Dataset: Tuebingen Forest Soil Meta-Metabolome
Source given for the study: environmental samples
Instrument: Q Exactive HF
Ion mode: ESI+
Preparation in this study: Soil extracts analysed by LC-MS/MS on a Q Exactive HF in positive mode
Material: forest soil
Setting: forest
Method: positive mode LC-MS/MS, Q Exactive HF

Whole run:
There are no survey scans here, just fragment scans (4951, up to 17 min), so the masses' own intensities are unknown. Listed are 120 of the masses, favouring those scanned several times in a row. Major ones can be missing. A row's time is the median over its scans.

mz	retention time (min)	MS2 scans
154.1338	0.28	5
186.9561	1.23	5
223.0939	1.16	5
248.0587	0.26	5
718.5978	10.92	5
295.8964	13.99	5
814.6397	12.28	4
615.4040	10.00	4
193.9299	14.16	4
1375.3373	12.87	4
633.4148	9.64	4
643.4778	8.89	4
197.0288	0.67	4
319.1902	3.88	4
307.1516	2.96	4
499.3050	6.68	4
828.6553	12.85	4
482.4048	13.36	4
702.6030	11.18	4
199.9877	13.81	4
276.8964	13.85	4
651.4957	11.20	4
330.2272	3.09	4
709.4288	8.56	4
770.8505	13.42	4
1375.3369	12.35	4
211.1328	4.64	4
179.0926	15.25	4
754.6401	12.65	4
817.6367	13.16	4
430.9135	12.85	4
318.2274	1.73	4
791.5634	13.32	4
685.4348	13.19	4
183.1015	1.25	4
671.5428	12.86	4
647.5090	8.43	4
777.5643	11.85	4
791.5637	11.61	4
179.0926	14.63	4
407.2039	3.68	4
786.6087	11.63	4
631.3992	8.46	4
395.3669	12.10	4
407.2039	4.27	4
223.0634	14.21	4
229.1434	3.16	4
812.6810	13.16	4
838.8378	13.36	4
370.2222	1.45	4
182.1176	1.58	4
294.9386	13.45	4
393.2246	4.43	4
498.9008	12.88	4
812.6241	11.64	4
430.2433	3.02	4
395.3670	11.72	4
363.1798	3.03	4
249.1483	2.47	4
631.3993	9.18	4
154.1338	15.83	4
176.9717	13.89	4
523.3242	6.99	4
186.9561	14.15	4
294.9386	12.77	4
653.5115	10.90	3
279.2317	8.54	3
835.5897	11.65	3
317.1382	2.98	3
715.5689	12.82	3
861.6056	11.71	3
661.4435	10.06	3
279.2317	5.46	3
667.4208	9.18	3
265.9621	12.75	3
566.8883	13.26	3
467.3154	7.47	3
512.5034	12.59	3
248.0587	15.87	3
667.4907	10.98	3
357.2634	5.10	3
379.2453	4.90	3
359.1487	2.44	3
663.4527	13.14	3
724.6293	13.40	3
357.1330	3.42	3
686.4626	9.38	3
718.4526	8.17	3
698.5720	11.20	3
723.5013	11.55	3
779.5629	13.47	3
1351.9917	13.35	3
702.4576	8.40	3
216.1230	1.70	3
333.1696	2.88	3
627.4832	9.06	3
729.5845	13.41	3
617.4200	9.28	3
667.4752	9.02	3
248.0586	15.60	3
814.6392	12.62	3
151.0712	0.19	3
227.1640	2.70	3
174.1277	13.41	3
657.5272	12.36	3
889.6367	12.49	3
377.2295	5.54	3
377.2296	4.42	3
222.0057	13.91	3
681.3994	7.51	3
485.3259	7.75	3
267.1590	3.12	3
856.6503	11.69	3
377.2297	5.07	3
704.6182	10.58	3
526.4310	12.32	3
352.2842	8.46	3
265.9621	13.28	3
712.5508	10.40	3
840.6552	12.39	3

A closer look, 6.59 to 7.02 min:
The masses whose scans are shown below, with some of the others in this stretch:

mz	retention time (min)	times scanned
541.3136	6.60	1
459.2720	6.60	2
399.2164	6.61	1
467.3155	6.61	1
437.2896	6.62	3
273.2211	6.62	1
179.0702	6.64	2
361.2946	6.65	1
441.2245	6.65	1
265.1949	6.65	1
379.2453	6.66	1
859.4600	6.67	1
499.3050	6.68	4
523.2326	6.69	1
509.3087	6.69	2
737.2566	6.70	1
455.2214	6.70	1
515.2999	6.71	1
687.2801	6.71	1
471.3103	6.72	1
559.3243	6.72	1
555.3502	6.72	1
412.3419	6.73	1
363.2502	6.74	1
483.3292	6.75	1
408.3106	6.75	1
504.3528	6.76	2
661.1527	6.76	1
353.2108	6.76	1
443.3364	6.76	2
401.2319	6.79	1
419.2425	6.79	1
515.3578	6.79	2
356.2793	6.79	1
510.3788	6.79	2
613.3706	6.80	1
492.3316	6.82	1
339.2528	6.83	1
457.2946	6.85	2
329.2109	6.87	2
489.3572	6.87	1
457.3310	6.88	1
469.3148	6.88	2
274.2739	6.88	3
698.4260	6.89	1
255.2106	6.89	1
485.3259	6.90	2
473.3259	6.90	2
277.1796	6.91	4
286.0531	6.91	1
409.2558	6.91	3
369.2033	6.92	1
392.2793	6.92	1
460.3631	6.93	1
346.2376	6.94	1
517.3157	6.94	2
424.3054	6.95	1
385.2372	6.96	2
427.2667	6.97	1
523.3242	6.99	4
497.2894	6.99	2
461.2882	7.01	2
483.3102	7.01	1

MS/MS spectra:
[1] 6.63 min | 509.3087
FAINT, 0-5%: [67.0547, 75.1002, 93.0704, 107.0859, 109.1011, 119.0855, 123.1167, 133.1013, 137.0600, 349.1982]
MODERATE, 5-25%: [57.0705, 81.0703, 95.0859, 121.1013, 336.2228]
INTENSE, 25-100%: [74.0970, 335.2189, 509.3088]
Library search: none. No formula scored well. Low-mass fragments fit 95.0859 C7H11+, 81.0703 C6H9+, 74.0970 C4H12N+.

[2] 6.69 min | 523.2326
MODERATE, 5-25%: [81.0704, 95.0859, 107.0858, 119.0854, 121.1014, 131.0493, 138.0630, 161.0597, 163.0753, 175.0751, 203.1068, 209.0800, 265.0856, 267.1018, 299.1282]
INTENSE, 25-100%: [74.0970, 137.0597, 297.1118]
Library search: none. No formula scored well. Low-mass fragments fit 119.0854 C9H11+, 107.0858 C8H11+, 95.0859 C7H11+, 81.0704 C6H9+.

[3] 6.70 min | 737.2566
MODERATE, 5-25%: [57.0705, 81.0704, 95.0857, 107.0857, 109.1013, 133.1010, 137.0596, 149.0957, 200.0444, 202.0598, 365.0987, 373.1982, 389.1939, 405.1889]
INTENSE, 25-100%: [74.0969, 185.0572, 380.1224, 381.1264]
Best ion formula, uncertain: C40H42NaO12+. Another ion of the same compound would help confirm this. Confidence 0.87.
Peak assignments:
- 405.1889: C20H30NaO7+
- 389.1939: C20H30NaO6+
- 380.1224: C20H21NaO6+•
- 373.1982: C20H30NaO5+
- 202.0598: C10H11NaO3+•
- 200.0444: C10H9NaO3+•
- 185.0572: C10H10NaO2+
- 137.0596: C8H9O2+
- 109.1013: C8H13+
- 107.0857: C8H11+
- 95.0857: C7H11+
- 81.0704: C6H9+
- 57.0705: C4H9+

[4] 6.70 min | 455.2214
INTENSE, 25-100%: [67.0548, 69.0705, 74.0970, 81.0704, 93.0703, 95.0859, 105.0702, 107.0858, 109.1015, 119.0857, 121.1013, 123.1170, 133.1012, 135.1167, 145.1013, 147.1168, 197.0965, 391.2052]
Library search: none. No formula scored well. Losses from the precursor: CH2O2 + H2O to 391.2052. Low-mass fragments fit 119.0857 C9H11+, 109.1015 C8H13+, 107.0858 C8H11+, 105.0702 C8H9+, 95.0859 C7H11+, 93.0703 C7H9+, 81.0704 C6H9+, 74.0970 C4H12N+.

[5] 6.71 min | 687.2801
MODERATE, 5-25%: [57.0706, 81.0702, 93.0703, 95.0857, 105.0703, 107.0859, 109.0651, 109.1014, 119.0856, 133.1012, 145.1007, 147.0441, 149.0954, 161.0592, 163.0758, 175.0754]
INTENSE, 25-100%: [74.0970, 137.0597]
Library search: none. No formula scored well. Low-mass fragments fit 119.0856 C9H11+, 109.1014 C8H13+, 109.0651 C7H9O+, 107.0859 C8H11+, 105.0703 C8H9+, 95.0857 C7H11+, 93.0703 C7H9+, 81.0702 C6H9+.

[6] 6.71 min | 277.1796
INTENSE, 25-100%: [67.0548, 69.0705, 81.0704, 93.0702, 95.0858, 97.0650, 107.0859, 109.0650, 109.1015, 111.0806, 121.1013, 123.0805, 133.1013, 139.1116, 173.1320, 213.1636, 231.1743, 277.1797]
Level 3: related to the [M+H-H2O]+ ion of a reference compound, C=C1CCC2C(C)(C(=O)O)CCCC2(C)C1CCC(=CCO)CO, with -C3H6 (-42.0470 Da). Ion formula C17H25O3+. The scaffold is a hypothesis.
Peak assignments:
- 277.1797: C17H25O3+ precursor
- 231.1743: C16H23O+ loss of CH2O2
- 213.1636: C16H21+ loss of CH2O2 + H2O
- 123.0805: C8H11O+
- 109.1015: C8H13+
- 109.0650: C7H9O+
- 107.0859: C8H11+
- 97.0650: C6H9O+
- 95.0858: C7H11+
- 93.0702: C7H9+
- 81.0704: C6H9+
- 67.0548: C5H7+

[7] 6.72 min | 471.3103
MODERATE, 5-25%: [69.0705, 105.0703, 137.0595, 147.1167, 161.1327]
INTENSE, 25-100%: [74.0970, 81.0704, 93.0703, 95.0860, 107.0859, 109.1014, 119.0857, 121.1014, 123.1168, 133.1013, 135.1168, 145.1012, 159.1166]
Best ion formula, uncertain: C29H43O5+. This spectrum alone may not be enough to confirm it. Confidence 0.78.
Peak assignments:
- 161.1327: C12H17+
- 137.0595: C8H9O2+
- 119.0857: C9H11+
- 109.1014: C8H13+
- 107.0859: C8H11+
- 105.0703: C8H9+
- 95.0860: C7H11+
- 93.0703: C7H9+
- 81.0704: C6H9+
- 69.0705: C5H9+

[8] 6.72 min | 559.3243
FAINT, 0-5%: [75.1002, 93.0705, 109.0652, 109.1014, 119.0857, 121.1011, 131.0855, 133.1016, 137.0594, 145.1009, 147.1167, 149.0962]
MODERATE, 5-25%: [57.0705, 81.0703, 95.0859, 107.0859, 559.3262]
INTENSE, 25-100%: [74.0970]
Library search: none. No formula scored well. Low-mass fragments fit 107.0859 C8H11+, 95.0859 C7H11+, 81.0703 C6H9+, 74.0970 C4H12N+.

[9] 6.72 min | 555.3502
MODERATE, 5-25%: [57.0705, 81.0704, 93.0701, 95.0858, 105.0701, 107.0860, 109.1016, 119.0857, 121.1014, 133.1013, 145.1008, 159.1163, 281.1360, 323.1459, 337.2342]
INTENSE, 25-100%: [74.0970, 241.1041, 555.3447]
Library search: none. No formula scored well. Low-mass fragments fit 119.0857 C9H11+, 109.1016 C8H13+, 107.0860 C8H11+, 105.0701 C8H9+, 95.0858 C7H11+, 93.0701 C7H9+, 81.0704 C6H9+, 74.0970 C4H12N+.

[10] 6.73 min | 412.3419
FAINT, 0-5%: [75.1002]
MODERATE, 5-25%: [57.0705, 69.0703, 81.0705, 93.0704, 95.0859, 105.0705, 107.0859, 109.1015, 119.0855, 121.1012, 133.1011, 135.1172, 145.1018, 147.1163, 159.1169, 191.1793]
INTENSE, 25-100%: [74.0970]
The ion is C24H46NO4+. Confidence 0.96.
Peak assignments:
- 191.1793: C14H23+
- 119.0855: C9H11+
- 109.1015: C8H13+
- 107.0859: C8H11+
- 105.0705: C8H9+
- 95.0859: C7H11+
- 93.0704: C7H9+
- 81.0705: C6H9+
- 69.0703: C5H9+
- 57.0705: C4H9+

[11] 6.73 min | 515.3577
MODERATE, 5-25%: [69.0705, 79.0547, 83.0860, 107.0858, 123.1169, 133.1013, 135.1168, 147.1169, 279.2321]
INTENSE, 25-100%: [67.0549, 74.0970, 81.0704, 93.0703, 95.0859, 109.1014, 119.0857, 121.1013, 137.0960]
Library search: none. No formula scored well. Low-mass fragments fit 137.0960 C9H13O+, 119.0857 C9H11+, 109.1014 C8H13+, 107.0858 C8H11+, 95.0859 C7H11+, 93.0703 C7H9+, 83.0860 C6H11+, 81.0704 C6H9+, 79.0547 C6H7+, 74.0970 C4H12N+.

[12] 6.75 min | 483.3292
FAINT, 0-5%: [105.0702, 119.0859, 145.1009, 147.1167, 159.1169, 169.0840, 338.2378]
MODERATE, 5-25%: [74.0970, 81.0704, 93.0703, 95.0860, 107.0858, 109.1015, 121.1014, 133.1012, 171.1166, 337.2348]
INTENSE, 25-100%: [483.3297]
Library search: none. No formula scored well. Low-mass fragments fit 119.0859 C9H11+, 109.1015 C8H13+, 107.0858 C8H11+, 105.0702 C8H9+, 95.0860 C7H11+, 93.0703 C7H9+, 81.0704 C6H9+.

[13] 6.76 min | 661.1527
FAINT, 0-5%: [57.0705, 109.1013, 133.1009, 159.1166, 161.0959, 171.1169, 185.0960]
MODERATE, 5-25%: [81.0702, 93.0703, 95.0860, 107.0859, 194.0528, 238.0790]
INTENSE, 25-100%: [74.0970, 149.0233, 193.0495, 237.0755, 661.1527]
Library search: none. No formula scored well. Low-mass fragments fit 107.0859 C8H11+, 95.0860 C7H11+, 93.0703 C7H9+, 81.0702 C6H9+, 74.0970 C4H12N+.

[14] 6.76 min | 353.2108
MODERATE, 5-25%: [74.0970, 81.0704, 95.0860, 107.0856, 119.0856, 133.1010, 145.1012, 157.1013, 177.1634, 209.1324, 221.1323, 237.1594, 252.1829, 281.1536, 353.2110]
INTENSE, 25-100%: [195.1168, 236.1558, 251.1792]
Best ion formula, uncertain: C23H29O3+. Confidence 0.83.
Peak assignments:
- 353.2110: C23H29O3+ precursor
- 281.1536: C19H21O2+ loss of C4H8O
- 251.1792: C19H23+
- 236.1558: C18H20+•
- 221.1323: C17H17+
- 209.1324: C16H17+
- 195.1168: C15H15+
- 177.1634: C13H21+
- 119.0856: C9H11+
- 107.0856: C8H11+
- 95.0860: C7H11+
- 81.0704: C6H9+

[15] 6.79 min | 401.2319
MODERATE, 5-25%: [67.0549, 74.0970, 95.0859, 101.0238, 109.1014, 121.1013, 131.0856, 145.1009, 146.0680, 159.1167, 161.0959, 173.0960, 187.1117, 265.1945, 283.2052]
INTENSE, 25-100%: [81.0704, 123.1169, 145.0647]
The ion is C24H33O5+. Confidence 1.00.
Peak assignments:
- 283.2052: C20H27O+
- 265.1945: C20H25+
- 187.1117: C13H15O+
- 173.0960: C12H13O+
- 161.0959: C11H13O+
- 145.0647: C10H9O+
- 109.1014: C8H13+
- 101.0238: C4H5O3+
- 95.0859: C7H11+
- 81.0704: C6H9+
- 67.0549: C5H7+

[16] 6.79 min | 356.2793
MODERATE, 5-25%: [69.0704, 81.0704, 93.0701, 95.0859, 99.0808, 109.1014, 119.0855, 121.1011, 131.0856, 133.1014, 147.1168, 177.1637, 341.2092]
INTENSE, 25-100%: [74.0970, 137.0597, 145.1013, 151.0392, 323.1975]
Best ion formula, uncertain: C20H38NO4+. Confidence 0.82.
Peak assignments:
- 177.1637: C13H21+
- 151.0392: C8H7O3+
- 137.0597: C8H9O2+
- 119.0855: C9H11+
- 109.1014: C8H13+
- 99.0808: C6H11O+
- 95.0859: C7H11+
- 93.0701: C7H9+
- 81.0704: C6H9+
- 69.0704: C5H9+

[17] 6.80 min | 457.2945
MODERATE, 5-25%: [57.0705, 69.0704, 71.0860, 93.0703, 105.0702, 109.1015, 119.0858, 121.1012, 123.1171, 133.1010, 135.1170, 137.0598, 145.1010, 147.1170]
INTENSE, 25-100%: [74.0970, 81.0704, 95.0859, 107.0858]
Best ion formula, uncertain: C28H41O5+. Confidence 0.86.
Peak assignments:
- 137.0598: C8H9O2+
- 119.0858: C9H11+
- 109.1015: C8H13+
- 107.0858: C8H11+
- 105.0702: C8H9+
- 95.0859: C7H11+
- 93.0703: C7H9+
- 81.0704: C6H9+
- 71.0860: C5H11+
- 69.0704: C5H9+
- 57.0705: C4H9+

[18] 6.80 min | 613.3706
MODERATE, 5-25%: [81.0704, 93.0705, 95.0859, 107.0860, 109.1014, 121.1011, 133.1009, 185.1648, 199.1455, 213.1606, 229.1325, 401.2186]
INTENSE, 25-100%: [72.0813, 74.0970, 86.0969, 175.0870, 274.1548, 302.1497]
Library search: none. No formula scored well. Low-mass fragments fit 109.1014 C8H13+, 107.0860 C8H11+, 95.0859 C7H11+, 93.0705 C7H9+, 86.0969 C5H12N+, 81.0704 C6H9+, 74.0970 C4H12N+, 72.0813 C4H10N+.

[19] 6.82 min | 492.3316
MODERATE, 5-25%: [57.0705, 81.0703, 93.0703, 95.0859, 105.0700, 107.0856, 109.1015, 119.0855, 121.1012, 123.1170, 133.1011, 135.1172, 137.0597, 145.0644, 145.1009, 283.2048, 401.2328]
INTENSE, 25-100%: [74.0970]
The ion is C28H46NO6+. Confidence 1.00.
Peak assignments:
- 145.0644: C10H9O+
- 137.0597: C8H9O2+
- 119.0855: C9H11+
- 109.1015: C8H13+
- 107.0856: C8H11+
- 105.0700: C8H9+
- 95.0859: C7H11+
- 93.0703: C7H9+
- 81.0703: C6H9+
- 57.0705: C4H9+

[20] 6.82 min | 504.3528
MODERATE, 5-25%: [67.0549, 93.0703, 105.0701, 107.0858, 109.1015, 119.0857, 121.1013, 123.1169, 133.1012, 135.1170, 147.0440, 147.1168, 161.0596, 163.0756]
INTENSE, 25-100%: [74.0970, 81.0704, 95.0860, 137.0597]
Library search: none. No formula scored well. Low-mass fragments fit 119.0857 C9H11+, 109.1015 C8H13+, 107.0858 C8H11+, 105.0701 C8H9+, 95.0860 C7H11+, 93.0703 C7H9+, 81.0704 C6H9+.

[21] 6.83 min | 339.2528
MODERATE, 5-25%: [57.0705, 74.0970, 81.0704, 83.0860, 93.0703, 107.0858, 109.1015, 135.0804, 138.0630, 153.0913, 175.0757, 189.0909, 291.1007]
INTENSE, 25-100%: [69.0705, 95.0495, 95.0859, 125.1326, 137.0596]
C20H35O4+; most likely C20H34O4 as [M+H]+. No structure assigned. Confidence 0.85.
Peak assignments:
- 175.0757: C11H11O2+
- 153.0913: C9H13O2+
- 137.0596: C8H9O2+
- 135.0804: C9H11O+
- 125.1326: C9H17+
- 109.1015: C8H13+
- 107.0858: C8H11+
- 95.0859: C7H11+
- 95.0495: C6H7O+
- 93.0703: C7H9+
- 83.0860: C6H11+
- 81.0704: C6H9+
- 69.0705: C5H9+
- 57.0705: C4H9+

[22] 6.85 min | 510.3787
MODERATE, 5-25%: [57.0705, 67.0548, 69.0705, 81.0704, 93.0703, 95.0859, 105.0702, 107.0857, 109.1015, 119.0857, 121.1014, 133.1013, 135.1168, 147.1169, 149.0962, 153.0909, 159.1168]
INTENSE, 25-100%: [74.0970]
Best ion formula, uncertain: C29H52NO6+. Confidence 0.79.
Peak assignments:
- 153.0909: C9H13O2+
- 119.0857: C9H11+
- 109.1015: C8H13+
- 107.0857: C8H11+
- 105.0702: C8H9+
- 95.0859: C7H11+
- 93.0703: C7H9+
- 81.0704: C6H9+
- 69.0705: C5H9+
- 67.0548: C5H7+
- 57.0705: C4H9+

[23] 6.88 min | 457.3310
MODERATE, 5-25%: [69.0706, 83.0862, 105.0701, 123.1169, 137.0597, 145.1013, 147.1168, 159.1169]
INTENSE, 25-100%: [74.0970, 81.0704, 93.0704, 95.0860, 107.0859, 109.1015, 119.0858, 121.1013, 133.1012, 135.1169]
Best ion formula, uncertain: C29H45O4+. Confidence 0.81.
Structure candidates for C29H44O4 [M+H]+, most likely first:
- 0.12 CC(C)=CCCC1=C2C(CC3(C)C2CC(O)C2C4(C)CCC(O)C(C)C4CCC23C)OC1=O
- 0.88 something else
Peak assignments:
- 137.0597: C8H9O2+
- 119.0858: C9H11+
- 109.1015: C8H13+
- 107.0859: C8H11+
- 105.0701: C8H9+
- 95.0860: C7H11+
- 93.0704: C7H9+
- 83.0862: C6H11+
- 81.0704: C6H9+
- 69.0706: C5H9+

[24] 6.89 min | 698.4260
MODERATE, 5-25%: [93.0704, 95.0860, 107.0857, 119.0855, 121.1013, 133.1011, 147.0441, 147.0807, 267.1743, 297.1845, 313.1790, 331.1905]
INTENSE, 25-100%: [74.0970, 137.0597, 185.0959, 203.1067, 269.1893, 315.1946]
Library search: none. No formula scored well. Low-mass fragments fit 119.0855 C9H11+, 107.0857 C8H11+, 95.0860 C7H11+, 93.0704 C7H9+, 74.0970 C4H12N+.

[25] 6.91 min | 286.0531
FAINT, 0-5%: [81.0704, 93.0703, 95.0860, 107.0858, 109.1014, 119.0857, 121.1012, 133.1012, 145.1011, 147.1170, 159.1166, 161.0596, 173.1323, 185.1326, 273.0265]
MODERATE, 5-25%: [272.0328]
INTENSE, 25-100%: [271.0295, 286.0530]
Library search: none. Candidate ion formulas, none certain: C15H12NO3S+ 0.62; C9H13NNaO8+ 0.13. The first would be C15H11NO3S as [M+H]+. Low-mass fragments fit 81.0704 C6H9+.

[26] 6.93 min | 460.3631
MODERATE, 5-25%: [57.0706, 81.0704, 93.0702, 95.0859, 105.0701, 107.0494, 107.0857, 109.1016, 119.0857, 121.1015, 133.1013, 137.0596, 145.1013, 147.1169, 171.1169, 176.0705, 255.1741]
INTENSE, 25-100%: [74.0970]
Best ion formula, uncertain: C25H50NO6+. Another ion of the same compound would help confirm this. Confidence 0.53.
Peak assignments:
- 176.0705: C10H10NO2+
- 137.0596: C8H9O2+
- 119.0857: C9H11+
- 109.1016: C8H13+
- 107.0857: C8H11+
- 107.0494: C7H7O+
- 105.0701: C8H9+
- 95.0859: C7H11+
- 93.0702: C7H9+
- 81.0704: C6H9+
- 74.0970: C4H12N+
- 57.0706: C4H9+

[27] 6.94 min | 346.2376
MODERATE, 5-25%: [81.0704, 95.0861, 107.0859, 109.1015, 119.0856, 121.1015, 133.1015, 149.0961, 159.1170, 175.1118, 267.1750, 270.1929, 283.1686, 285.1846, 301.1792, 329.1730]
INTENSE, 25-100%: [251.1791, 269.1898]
Best ion formula, uncertain: C21H32NO3+. Confidence 0.83.
Peak assignments:
- 301.1792: C19H25O3+ loss of C2H7N
- 285.1846: C19H25O2+ loss of C2H7NO
- 283.1686: C19H23O2+
- 269.1898: C19H25O+ loss of C2H7NO2
- 267.1750: C19H23O+
- 251.1791: C19H23+
- 175.1118: C12H15O+
- 119.0856: C9H11+
- 109.1015: C8H13+
- 107.0859: C8H11+
- 95.0861: C7H11+
- 81.0704: C6H9+

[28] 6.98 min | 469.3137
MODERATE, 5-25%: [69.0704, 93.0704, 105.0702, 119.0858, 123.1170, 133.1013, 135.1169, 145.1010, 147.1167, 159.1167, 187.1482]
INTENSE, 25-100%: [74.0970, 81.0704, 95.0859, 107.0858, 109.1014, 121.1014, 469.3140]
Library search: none. No formula scored well. Low-mass fragments fit 119.0858 C9H11+, 109.1014 C8H13+, 107.0858 C8H11+, 105.0702 C8H9+, 95.0859 C7H11+, 93.0704 C7H9+, 81.0704 C6H9+, 69.0704 C5H9+.

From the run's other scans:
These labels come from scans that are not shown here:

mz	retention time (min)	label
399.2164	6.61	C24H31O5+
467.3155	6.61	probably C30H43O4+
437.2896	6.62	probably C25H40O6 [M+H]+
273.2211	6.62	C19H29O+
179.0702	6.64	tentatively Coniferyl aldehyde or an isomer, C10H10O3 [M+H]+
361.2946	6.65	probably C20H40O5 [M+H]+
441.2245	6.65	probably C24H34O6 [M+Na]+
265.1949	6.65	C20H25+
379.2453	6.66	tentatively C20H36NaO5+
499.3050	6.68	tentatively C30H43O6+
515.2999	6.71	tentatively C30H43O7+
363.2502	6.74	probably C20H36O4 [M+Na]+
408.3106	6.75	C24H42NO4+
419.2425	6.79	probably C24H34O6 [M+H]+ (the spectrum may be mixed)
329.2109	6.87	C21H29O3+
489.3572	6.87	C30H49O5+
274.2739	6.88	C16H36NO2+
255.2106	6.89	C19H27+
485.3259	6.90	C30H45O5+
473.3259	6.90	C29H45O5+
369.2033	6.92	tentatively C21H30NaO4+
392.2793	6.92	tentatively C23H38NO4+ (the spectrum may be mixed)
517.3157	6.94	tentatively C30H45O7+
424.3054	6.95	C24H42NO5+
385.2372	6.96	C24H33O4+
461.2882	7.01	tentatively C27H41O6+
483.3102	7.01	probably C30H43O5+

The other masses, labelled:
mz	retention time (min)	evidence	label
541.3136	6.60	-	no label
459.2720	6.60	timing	probably [M+Na]+ of the molecule that gives 437.2896 (C25H40O6)
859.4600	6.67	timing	probably [2M+Na]+ of the molecule that gives 441.2245 (C24H34O6)
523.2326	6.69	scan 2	no label
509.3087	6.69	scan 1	no label
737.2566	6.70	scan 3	tentatively C40H42NaO12+
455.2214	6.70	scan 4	no label
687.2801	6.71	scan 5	no label
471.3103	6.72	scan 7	tentatively C29H43O5+
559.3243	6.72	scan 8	no label
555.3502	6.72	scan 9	no label
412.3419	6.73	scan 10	C24H46NO4+
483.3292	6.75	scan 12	no label
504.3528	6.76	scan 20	no label
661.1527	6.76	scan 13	no label
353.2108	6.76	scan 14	tentatively C23H29O3+
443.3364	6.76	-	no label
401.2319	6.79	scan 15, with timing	probably [M+H-H2O]+ of the molecule that gives 419.2425 (C24H34O6)
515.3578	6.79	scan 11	no label
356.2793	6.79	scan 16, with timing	probably [M+NH4]+ of the molecule that gives 339.2528 (C20H34O4)
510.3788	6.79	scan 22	tentatively C29H52NO6+
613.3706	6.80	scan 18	no label
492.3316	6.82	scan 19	C28H46NO6+
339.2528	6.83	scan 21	probably C20H34O4 [M+H]+
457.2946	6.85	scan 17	tentatively C28H41O5+
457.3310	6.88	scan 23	tentatively C29H45O4+
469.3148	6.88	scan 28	no label
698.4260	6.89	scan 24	no label
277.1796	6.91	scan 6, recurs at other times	C17H25O3+ (perhaps background, or a peak's tail)
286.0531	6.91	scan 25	no label
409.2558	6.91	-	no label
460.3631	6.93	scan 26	tentatively C25H50NO6+
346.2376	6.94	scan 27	tentatively C21H32NO3+
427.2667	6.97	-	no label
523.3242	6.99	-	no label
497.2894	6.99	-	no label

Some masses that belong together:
- At 6.62 min, 2 masses probably come from one molecule, C25H40O6: 437.2896 [M+H]+ and 459.2720 [M+Na]+.
- At 6.65 min, 2 masses probably come from one molecule, C24H34O6: 441.2245 [M+Na]+ and 859.4600 [2M+Na]+.
- At 6.79 min, 2 masses probably come from one molecule, C24H34O6: 419.2425 [M+H]+ and 401.2319 [M+H-H2O]+.
- At 6.83 min, 2 masses probably come from one molecule, C20H34O4: 339.2528 [M+H]+ and 356.2793 [M+NH4]+.